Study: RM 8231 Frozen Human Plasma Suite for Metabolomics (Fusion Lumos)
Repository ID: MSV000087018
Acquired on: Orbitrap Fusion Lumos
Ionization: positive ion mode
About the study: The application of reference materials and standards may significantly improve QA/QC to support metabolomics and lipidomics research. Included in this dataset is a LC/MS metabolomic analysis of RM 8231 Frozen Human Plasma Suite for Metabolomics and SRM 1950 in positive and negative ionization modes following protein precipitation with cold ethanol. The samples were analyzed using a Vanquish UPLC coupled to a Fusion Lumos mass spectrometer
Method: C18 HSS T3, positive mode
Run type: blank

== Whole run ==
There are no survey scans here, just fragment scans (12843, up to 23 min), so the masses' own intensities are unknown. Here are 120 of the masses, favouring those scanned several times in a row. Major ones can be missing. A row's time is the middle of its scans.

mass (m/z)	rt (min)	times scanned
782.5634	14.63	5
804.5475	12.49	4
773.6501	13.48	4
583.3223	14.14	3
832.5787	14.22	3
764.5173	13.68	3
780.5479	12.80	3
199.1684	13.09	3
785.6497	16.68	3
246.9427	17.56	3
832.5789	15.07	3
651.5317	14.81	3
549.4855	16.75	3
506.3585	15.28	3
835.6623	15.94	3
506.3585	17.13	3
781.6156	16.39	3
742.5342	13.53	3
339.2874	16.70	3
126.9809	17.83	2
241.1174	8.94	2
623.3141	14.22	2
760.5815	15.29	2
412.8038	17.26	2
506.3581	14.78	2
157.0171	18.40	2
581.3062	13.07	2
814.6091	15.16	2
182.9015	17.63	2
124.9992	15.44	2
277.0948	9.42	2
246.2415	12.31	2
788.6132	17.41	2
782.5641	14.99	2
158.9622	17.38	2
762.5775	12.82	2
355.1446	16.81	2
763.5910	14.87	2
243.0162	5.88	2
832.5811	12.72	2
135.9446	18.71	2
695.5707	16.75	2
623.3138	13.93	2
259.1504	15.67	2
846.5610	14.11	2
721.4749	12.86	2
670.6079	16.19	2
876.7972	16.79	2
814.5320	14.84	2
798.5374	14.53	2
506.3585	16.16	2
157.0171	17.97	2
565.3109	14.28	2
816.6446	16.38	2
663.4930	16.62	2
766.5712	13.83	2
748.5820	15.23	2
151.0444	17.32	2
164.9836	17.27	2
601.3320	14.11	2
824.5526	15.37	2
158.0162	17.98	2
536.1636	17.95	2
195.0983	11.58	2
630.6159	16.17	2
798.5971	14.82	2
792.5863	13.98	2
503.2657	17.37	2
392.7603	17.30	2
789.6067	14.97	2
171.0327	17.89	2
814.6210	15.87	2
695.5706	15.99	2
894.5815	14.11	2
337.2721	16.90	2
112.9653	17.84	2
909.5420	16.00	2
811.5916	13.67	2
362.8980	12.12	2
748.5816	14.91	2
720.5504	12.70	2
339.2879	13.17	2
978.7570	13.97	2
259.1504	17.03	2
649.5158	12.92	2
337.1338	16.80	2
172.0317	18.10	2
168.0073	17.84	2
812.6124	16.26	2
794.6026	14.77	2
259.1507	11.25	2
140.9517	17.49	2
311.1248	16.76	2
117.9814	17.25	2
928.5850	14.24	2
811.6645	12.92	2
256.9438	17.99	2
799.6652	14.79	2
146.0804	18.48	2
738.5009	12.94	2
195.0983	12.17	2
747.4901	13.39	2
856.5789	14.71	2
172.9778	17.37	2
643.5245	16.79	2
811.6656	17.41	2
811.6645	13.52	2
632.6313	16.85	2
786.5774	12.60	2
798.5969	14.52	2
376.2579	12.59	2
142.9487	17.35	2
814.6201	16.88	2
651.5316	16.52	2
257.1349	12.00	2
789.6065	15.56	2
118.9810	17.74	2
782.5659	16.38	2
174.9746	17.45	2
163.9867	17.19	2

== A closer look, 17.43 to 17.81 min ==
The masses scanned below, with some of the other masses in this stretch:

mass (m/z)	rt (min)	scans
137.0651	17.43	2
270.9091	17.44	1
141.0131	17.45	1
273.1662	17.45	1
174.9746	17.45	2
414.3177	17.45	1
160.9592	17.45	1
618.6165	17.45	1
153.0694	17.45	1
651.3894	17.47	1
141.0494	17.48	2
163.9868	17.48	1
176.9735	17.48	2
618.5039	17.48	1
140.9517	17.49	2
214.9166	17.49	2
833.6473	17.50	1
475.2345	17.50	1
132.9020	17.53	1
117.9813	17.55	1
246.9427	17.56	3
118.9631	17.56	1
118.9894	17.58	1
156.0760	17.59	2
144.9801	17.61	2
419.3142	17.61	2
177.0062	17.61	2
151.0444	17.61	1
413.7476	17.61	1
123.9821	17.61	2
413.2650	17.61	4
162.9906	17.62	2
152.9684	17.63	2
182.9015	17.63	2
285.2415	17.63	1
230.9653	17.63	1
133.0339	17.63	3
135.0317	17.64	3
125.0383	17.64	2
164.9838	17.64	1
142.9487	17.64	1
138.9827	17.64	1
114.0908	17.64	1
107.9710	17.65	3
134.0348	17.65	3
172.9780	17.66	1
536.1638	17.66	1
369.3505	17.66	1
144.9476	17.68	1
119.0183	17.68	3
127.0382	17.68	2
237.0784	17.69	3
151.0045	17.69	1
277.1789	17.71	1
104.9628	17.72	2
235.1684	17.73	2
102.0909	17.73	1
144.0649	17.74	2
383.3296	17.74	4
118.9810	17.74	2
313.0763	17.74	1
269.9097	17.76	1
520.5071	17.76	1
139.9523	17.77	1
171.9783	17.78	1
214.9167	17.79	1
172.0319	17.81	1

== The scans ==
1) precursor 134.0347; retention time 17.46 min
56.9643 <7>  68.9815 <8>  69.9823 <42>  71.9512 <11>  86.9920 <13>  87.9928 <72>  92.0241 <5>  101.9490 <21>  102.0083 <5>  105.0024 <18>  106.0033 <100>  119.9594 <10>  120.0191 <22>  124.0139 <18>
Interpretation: Precursor loses C2H4 to 106.0033, C2H6O to 87.9928.

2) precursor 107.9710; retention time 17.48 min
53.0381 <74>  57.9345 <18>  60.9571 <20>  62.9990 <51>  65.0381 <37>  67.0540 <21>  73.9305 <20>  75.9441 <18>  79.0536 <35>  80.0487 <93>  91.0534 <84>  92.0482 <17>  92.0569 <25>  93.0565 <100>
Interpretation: Precursor loses CH4O to 75.9441.

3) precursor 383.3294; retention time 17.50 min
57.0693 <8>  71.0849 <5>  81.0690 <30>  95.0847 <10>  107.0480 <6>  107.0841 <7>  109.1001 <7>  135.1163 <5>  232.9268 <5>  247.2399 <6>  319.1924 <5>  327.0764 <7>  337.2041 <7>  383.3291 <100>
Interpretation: [M+H]+ of C27H42O; a weak lead is 3,5-cholestadien-7-one, CC(C)CCCC(C)C1CCC2C3C(=O)C=C4C=CCCC4(C)C3CCC12C or something close to it. (p = 0.51). Class: Steroids and steroid derivatives.
Peaks: 383.3291 C27H43O+ precursor | 247.2399 C18H31+ (loss of C9H12O) | 135.1163 C10H15+ | 109.1001 C8H13+ | 107.0841 C8H11+ | 107.0480 C7H7O+ | 95.0847 C7H11+ | 81.0690 C6H9+ | 71.0849 C5H11+ | 57.0693 C4H9+
Chance of each structure for C27H42O [M+H]+: 41% 3,5-cholestadien-7-one, CC(C)CCCC(C)C1CCC2C3C(=O)C=C4C=CCCC4(C)C3CCC12C | 20% CC(C)CCCC(C)C1CCC2C3=CC=C4CC(=O)CCC4(C)C3CCC21C | 6% CC(C)CCCC(C)C1CCC2C3=CC(=O)C4CC=CCC4(C)C3CCC21C | 33% other

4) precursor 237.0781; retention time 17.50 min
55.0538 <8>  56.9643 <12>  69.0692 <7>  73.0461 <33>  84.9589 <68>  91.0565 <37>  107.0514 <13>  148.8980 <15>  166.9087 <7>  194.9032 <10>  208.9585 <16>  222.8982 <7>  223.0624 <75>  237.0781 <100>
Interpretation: Reads as siloxane background ion. This scan alone may not settle the call. (p = 0.93)

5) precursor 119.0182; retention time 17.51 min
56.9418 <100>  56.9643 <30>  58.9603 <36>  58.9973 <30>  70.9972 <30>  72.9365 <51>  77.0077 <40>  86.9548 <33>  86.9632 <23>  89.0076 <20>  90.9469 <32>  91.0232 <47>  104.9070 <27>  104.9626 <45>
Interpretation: Reads as inorganic or metal-containing ion. (p = 0.80)

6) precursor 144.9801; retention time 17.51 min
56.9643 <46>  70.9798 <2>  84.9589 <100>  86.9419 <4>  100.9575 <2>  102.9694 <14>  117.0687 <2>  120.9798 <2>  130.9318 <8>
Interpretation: Reads as inorganic or metal-containing ion. (p = 0.80)

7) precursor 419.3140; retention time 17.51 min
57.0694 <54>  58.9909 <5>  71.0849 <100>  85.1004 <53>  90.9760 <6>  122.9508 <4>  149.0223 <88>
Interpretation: Candidate ion formulas, none certain: C26H43O4+ 0.88. Top candidate: [M+H]+ of C26H42O4. Assuming C26H43O4+: fragments: 149.0223 C8H5O3+, 85.1004 C6H13+, 71.0849 C5H11+, 57.0694 C4H9+. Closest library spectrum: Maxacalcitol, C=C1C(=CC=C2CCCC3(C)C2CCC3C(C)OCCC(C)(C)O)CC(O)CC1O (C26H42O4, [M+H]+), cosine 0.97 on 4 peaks; too weak to name it.

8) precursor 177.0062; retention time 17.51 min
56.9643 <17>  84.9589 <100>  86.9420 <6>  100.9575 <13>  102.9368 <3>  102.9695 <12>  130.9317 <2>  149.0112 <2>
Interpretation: Reads as inorganic or metal-containing ion. (p = 0.80)

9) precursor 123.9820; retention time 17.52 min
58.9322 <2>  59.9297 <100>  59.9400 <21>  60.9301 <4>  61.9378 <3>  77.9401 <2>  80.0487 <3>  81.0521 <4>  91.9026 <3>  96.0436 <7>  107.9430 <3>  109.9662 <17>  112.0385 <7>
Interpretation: Not annotated.

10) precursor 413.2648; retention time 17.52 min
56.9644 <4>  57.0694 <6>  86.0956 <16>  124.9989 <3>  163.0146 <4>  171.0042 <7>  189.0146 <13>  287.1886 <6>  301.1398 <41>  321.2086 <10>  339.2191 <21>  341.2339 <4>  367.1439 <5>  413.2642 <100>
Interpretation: Small ions: 86.0956 C5H12N+, 57.0694 C4H9+. Often a marker: 86.0956 (leucine or isoleucine immonium); isomers are possible.

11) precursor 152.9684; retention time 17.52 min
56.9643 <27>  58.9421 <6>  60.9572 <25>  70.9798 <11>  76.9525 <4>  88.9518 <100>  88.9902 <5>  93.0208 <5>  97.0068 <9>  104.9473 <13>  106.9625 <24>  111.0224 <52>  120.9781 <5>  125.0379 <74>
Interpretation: Precursor loses CH2O2 to 106.9625, CH2O2 + H2O to 88.9518.

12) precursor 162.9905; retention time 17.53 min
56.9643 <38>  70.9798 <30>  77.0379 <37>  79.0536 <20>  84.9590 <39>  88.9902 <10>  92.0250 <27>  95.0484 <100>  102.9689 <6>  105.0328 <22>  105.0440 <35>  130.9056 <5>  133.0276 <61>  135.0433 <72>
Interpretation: Reads as calcium adduct ion (CaC3H7O5+). (p = 0.51)

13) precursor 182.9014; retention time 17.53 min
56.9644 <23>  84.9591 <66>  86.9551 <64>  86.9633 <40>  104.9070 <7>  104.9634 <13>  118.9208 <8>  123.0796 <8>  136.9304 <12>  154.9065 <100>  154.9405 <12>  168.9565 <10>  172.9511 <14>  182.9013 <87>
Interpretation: Reads as inorganic or metal-containing ion. (p = 0.80)

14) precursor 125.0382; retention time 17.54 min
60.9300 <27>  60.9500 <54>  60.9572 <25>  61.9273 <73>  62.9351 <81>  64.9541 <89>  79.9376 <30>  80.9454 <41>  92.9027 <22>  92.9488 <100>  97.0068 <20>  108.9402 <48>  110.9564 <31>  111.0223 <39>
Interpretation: Reads as aluminium adduct ion (AlC2H10O4+). This scan alone may not settle the call. (p = 0.84)

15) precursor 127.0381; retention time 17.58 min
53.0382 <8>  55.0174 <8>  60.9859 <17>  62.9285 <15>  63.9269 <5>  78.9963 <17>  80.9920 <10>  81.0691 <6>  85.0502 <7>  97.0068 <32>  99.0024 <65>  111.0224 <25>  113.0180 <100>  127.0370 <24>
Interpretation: Composition C6H7O3+; not identified further. This scan alone may not settle the call. Some main peaks are unassigned, so the spectrum may be mixed.

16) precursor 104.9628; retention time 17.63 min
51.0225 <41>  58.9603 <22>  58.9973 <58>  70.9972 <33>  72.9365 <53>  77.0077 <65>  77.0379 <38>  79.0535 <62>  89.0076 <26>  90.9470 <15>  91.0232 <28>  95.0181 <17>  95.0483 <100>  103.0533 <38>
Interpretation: Precursor loses CH4O to 72.9365.

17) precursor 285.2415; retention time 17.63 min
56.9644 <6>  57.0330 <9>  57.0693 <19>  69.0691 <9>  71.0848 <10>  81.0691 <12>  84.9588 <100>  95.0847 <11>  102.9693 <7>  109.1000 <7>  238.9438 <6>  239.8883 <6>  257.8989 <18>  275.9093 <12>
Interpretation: Composition C17H33O3+; not identified further. Some main peaks are unassigned, so the spectrum may be mixed.

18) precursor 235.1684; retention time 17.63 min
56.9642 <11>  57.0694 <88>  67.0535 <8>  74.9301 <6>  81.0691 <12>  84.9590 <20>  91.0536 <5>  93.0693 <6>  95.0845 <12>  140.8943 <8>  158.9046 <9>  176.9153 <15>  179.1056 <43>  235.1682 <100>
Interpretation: [M+H]+ of C15H22O2; a weak lead is 3,5-Ditert-butyl-4-hydroxybenzaldehyde, CC(C)(C)c1cc(C=O)cc(C(C)(C)C)c1O or something close to it. (p = 0.52).
Peaks: 235.1682 C15H23O2+ precursor | 179.1056 C11H15O2+ (loss of C4H8) | 95.0845 C7H11+ (loss of C8H12O2) | 93.0693 C7H9+ (loss of C8H14O2) | 91.0536 C7H7+ (loss of C8H16O2) | 81.0691 C6H9+ (loss of C9H14O2) | 67.0535 C5H7+ (loss of C10H16O2) | 57.0694 C4H9+ (loss of C11H14O2)
Chance of each structure for C15H22O2 [M+H]+: 26% 3,5-Ditert-butyl-4-hydroxybenzaldehyde, CC(C)(C)c1cc(C=O)cc(C(C)(C)C)c1O | 12% 3,5-Di-tert-butylsalicylaldehyde, CC(C)(C)c1cc(C=O)c(O)c(C(C)(C)C)c1 | 62% other

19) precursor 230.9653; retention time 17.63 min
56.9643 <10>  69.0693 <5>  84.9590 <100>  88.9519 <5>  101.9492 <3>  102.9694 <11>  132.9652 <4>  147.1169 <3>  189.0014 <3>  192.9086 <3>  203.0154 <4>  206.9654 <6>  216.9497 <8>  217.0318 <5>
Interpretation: Reads as inorganic or metal-containing ion. (p = 0.80)

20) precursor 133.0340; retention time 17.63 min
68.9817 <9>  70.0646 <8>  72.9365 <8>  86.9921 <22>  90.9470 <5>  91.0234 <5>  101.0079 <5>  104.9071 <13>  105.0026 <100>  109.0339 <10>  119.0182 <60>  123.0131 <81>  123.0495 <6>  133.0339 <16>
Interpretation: Reads as magnesium adduct ion (MgC3H9O4+). (p = 0.97)

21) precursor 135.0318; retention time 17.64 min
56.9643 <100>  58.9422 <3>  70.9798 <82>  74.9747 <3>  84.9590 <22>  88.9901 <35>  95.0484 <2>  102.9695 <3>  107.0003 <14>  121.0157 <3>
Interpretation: Precursor loses C2H4 to 107.0003, C2H6O to 88.9901.

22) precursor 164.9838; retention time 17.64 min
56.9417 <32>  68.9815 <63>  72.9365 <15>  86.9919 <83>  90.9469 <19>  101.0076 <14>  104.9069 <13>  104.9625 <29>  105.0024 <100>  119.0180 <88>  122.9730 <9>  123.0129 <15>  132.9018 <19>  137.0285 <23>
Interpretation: Reads as inorganic or metal-containing ion. (p = 0.80)

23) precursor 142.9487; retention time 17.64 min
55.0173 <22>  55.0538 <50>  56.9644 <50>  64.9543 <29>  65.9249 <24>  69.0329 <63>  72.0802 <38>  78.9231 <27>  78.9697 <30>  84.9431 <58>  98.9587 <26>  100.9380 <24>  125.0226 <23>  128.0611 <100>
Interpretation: Precursor loses C2H2O to 100.9380, CO2 to 98.9587.

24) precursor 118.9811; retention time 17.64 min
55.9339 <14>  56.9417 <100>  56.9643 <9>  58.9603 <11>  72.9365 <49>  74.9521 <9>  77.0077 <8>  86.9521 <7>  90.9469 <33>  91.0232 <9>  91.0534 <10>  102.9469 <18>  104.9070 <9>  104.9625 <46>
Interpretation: Reads as inorganic or metal-containing ion. (p = 0.80)

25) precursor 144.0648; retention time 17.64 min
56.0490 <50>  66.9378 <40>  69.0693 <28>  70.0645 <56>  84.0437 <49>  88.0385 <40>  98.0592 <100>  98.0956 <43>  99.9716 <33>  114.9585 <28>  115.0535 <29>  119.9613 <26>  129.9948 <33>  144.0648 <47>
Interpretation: Composition C6H10NO3+; not identified further.

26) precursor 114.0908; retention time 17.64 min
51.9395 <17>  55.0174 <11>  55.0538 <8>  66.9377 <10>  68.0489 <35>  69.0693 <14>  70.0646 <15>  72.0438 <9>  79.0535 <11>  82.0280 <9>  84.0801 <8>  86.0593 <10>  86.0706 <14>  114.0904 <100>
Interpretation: C6H12NO+; most likely C6H11NO as [M+H]+. No structure assigned. (p = 0.71).
Peaks: 114.0904 C6H12NO+ precursor | 86.0593 C4H8NO+ (loss of C2H4) | 84.0801 C5H10N+ (loss of CH2O) | 79.0535 C6H7+ (loss of H2O + NH3) | 72.0438 C3H6NO+ (loss of C3H6) | 70.0646 C4H8N+ (loss of C2H4O) | 69.0693 C5H9+ (loss of CH3NO) | 68.0489 C4H6N+ (loss of C2H6O) | 55.0538 C4H7+ (loss of C2H5NO) | 55.0174 C3H3O+ (loss of C3H9N)
Chance of each structure for C6H11NO [M+H]+: 33% Caprolactam, OC1=NCCCCC1 | 5% 2-imino-4-methylpentanal, CC(C)CC(=N)C=O | 5% 2-iminohexanal, CCCCC(=N)C=O | 57% other

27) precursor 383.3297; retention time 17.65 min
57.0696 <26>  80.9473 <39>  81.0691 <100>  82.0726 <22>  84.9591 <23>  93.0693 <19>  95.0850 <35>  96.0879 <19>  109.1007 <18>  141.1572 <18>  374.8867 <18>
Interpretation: Tentative composition C27H43O+. (p = 0.67).
Peaks: 109.1007 C8H13+ | 95.0850 C7H11+ | 93.0693 C7H9+ | 81.0691 C6H9+ | 57.0696 C4H9+
Chance of each structure for C27H42O [M+H]+: 46% 3,5-cholestadien-7-one, CC(C)CCCC(C)C1CCC2C3C(=O)C=C4C=CCCC4(C)C3CCC12C | 54% other

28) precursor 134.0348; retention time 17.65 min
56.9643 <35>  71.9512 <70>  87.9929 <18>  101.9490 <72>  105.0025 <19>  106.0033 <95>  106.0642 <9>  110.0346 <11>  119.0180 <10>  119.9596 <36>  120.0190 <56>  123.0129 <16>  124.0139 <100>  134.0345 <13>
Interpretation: Precursor loses C2H4 to 106.0033, C2H6O to 87.9929.

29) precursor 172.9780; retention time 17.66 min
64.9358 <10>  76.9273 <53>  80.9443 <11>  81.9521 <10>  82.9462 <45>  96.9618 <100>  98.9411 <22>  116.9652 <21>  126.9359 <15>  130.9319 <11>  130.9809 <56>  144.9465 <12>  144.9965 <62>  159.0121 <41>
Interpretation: Reads as inorganic or metal-containing ion. (p = 0.80)

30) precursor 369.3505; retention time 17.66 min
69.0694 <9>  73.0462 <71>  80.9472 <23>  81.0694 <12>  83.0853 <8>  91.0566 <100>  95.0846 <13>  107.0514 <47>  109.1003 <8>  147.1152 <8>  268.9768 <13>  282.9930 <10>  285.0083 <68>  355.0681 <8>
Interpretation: Composition C27H45+; not identified further. This scan alone may not settle the call. Some main peaks are unassigned, so the spectrum may be mixed.

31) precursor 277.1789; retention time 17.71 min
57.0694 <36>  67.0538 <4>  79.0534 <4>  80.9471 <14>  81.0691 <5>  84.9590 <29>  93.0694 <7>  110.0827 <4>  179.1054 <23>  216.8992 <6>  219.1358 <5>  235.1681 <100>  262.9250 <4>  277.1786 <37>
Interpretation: C17H25O3+; most likely C17H24O3 as [M+H]+. No structure assigned. (p = 0.78).
Peaks: 277.1786 C17H25O3+ precursor | 235.1681 C15H23O2+ (loss of C2H2O) | 219.1358 C14H19O2+ (loss of C3H6O) | 179.1054 C11H15O2+ (loss of C6H10O) | 93.0694 C7H9+ (loss of C10H16O3) | 81.0691 C6H9+ (loss of C11H16O3) | 79.0534 C6H7+ (loss of C11H18O3) | 57.0694 C4H9+
Chance of each structure for C17H24O3 [M+H]+: 20% (2,6-ditert-butyl-4-formylphenyl) acetate, CC(=O)Oc1c(C(C)(C)C)cc(C=O)cc1C(C)(C)C | 5% (2,4-ditert-butyl-6-formylphenyl) acetate, CC(=O)Oc1c(C=O)cc(C(C)(C)C)cc1C(C)(C)C | 3% (3,6-ditert-butyl-2-formylphenyl) acetate, CC(=O)Oc1c(C(C)(C)C)ccc(C(C)(C)C)c1C=O | 3% CC(=O)OC=C1C=C(C(C)(C)C)C(=O)C(C(C)(C)C)=C1 | 69% other

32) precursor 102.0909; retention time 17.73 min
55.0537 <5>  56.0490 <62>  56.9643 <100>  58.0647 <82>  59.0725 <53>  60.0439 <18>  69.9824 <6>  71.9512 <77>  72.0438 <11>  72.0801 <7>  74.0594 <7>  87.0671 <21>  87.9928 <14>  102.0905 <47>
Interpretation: Composition C5H12NO+; not identified further. (p = 1.00).
Peaks: 102.0905 C5H12NO+ precursor | 74.0594 C3H8NO+ (loss of C2H4) | 72.0801 C4H10N+ (loss of CH2O) | 72.0438 C3H6NO+ (loss of C2H6) | 60.0439 C2H6NO+ (loss of C3H6) | 58.0647 C3H8N+ (loss of C2H4O) | 56.0490 C3H6N+ (loss of C2H6O) | 55.0537 C4H7+ (loss of CH5NO)

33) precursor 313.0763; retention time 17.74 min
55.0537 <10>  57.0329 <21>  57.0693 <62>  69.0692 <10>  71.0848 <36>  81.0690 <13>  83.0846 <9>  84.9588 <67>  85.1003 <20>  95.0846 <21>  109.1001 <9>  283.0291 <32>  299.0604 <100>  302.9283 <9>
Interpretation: Small ions: 109.1001 C8H13+, 95.0846 C7H11+, 85.1003 C6H13+, 83.0846 C6H11+, 81.0690 C6H9+, 71.0848 C5H11+, 69.0692 C5H9+, 57.0693 C4H9+, 57.0329 C3H5O+, 55.0537 C4H7+.

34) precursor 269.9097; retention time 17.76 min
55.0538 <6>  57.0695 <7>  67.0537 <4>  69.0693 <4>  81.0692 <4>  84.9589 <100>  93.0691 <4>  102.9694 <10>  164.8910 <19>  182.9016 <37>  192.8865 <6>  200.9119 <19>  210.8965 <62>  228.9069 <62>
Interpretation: Reads as inorganic or metal-containing ion. (p = 0.80)

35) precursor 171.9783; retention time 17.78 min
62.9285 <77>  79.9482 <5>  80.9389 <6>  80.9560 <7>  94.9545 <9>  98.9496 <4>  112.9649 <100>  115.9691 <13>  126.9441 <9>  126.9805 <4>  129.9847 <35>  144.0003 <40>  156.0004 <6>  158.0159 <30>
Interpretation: Reads as inorganic or metal-containing ion. (p = 0.80)

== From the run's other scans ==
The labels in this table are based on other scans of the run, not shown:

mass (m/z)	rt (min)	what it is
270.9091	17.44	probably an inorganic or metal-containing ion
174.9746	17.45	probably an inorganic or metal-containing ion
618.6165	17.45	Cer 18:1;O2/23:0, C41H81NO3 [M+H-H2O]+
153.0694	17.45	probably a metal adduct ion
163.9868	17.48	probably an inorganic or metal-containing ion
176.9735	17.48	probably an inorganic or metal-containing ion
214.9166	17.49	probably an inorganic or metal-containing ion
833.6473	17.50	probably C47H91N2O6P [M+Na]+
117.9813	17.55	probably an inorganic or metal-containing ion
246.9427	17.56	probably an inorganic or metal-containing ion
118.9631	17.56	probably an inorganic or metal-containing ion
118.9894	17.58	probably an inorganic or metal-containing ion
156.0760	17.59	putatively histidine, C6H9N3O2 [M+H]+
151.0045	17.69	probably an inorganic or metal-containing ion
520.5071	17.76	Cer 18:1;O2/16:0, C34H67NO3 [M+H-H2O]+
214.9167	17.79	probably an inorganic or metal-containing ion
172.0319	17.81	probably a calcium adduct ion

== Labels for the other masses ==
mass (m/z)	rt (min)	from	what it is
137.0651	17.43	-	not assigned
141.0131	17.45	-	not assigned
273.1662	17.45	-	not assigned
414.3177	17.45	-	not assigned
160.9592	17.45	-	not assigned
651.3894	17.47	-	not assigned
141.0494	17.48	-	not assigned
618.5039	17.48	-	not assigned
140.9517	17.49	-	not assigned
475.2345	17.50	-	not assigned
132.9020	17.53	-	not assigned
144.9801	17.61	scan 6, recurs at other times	probably an inorganic or metal-containing ion (perhaps background, or a peak's tail)
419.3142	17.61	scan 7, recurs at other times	not assigned (perhaps background, or a peak's tail)
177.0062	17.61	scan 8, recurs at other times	probably an inorganic or metal-containing ion (perhaps background, or a peak's tail)
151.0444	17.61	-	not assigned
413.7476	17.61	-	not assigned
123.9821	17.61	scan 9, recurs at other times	not assigned (perhaps background, or a peak's tail)
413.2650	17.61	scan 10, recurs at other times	not assigned (perhaps background, or a peak's tail)
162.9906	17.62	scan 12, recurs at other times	probably a calcium adduct ion (perhaps background, or a peak's tail)
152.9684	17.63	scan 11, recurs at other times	not assigned (perhaps background, or a peak's tail)
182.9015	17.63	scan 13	probably an inorganic or metal-containing ion
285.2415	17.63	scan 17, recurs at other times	probably C17H33O3+ (the spectrum may be mixed) (perhaps background, or a peak's tail)
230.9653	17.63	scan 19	probably an inorganic or metal-containing ion
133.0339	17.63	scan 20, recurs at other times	probably a magnesium adduct ion (perhaps background, or a peak's tail)
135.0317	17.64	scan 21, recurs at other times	not assigned (perhaps background, or a peak's tail)
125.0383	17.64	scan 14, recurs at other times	probably an aluminium adduct ion (perhaps background, or a peak's tail)
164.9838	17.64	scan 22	probably an inorganic or metal-containing ion
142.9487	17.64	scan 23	not assigned
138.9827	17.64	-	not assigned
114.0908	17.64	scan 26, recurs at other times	probably C6H11NO [M+H]+ (perhaps background, or a peak's tail)
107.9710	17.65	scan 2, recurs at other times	not assigned (perhaps background, or a peak's tail)
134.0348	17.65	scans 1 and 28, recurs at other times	not assigned (perhaps background, or a peak's tail)
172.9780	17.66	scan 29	probably an inorganic or metal-containing ion
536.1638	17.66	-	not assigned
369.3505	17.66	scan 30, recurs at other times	probably C27H45+ (the spectrum may be mixed) (perhaps background, or a peak's tail)
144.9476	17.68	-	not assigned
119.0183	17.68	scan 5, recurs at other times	probably an inorganic or metal-containing ion (perhaps background, or a peak's tail)
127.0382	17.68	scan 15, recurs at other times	probably C6H7O3+ (the spectrum may be mixed) (perhaps background, or a peak's tail)
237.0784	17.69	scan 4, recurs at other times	probably a siloxane background ion (perhaps background, or a peak's tail)
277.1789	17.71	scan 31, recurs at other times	probably C17H24O3 [M+H]+ (perhaps background, or a peak's tail)
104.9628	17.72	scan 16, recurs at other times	not assigned (perhaps background, or a peak's tail)
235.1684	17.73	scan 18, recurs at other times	tentatively 3,5-Ditert-butyl-4-hydroxybenzaldehyde or an isomer, C15H22O2 [M+H]+, usually a lab contaminant (perhaps background, or a peak's tail)
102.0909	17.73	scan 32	C5H12NO+
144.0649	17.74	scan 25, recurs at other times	probably C6H10NO3+ (perhaps background, or a peak's tail)
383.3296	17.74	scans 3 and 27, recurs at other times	tentatively 3,5-cholestadien-7-one or an isomer, C27H42O [M+H]+ (perhaps background, or a peak's tail)
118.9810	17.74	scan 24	probably an inorganic or metal-containing ion
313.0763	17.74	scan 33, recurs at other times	not assigned (perhaps background, or a peak's tail)
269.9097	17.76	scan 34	probably an inorganic or metal-containing ion
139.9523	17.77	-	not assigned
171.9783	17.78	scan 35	probably an inorganic or metal-containing ion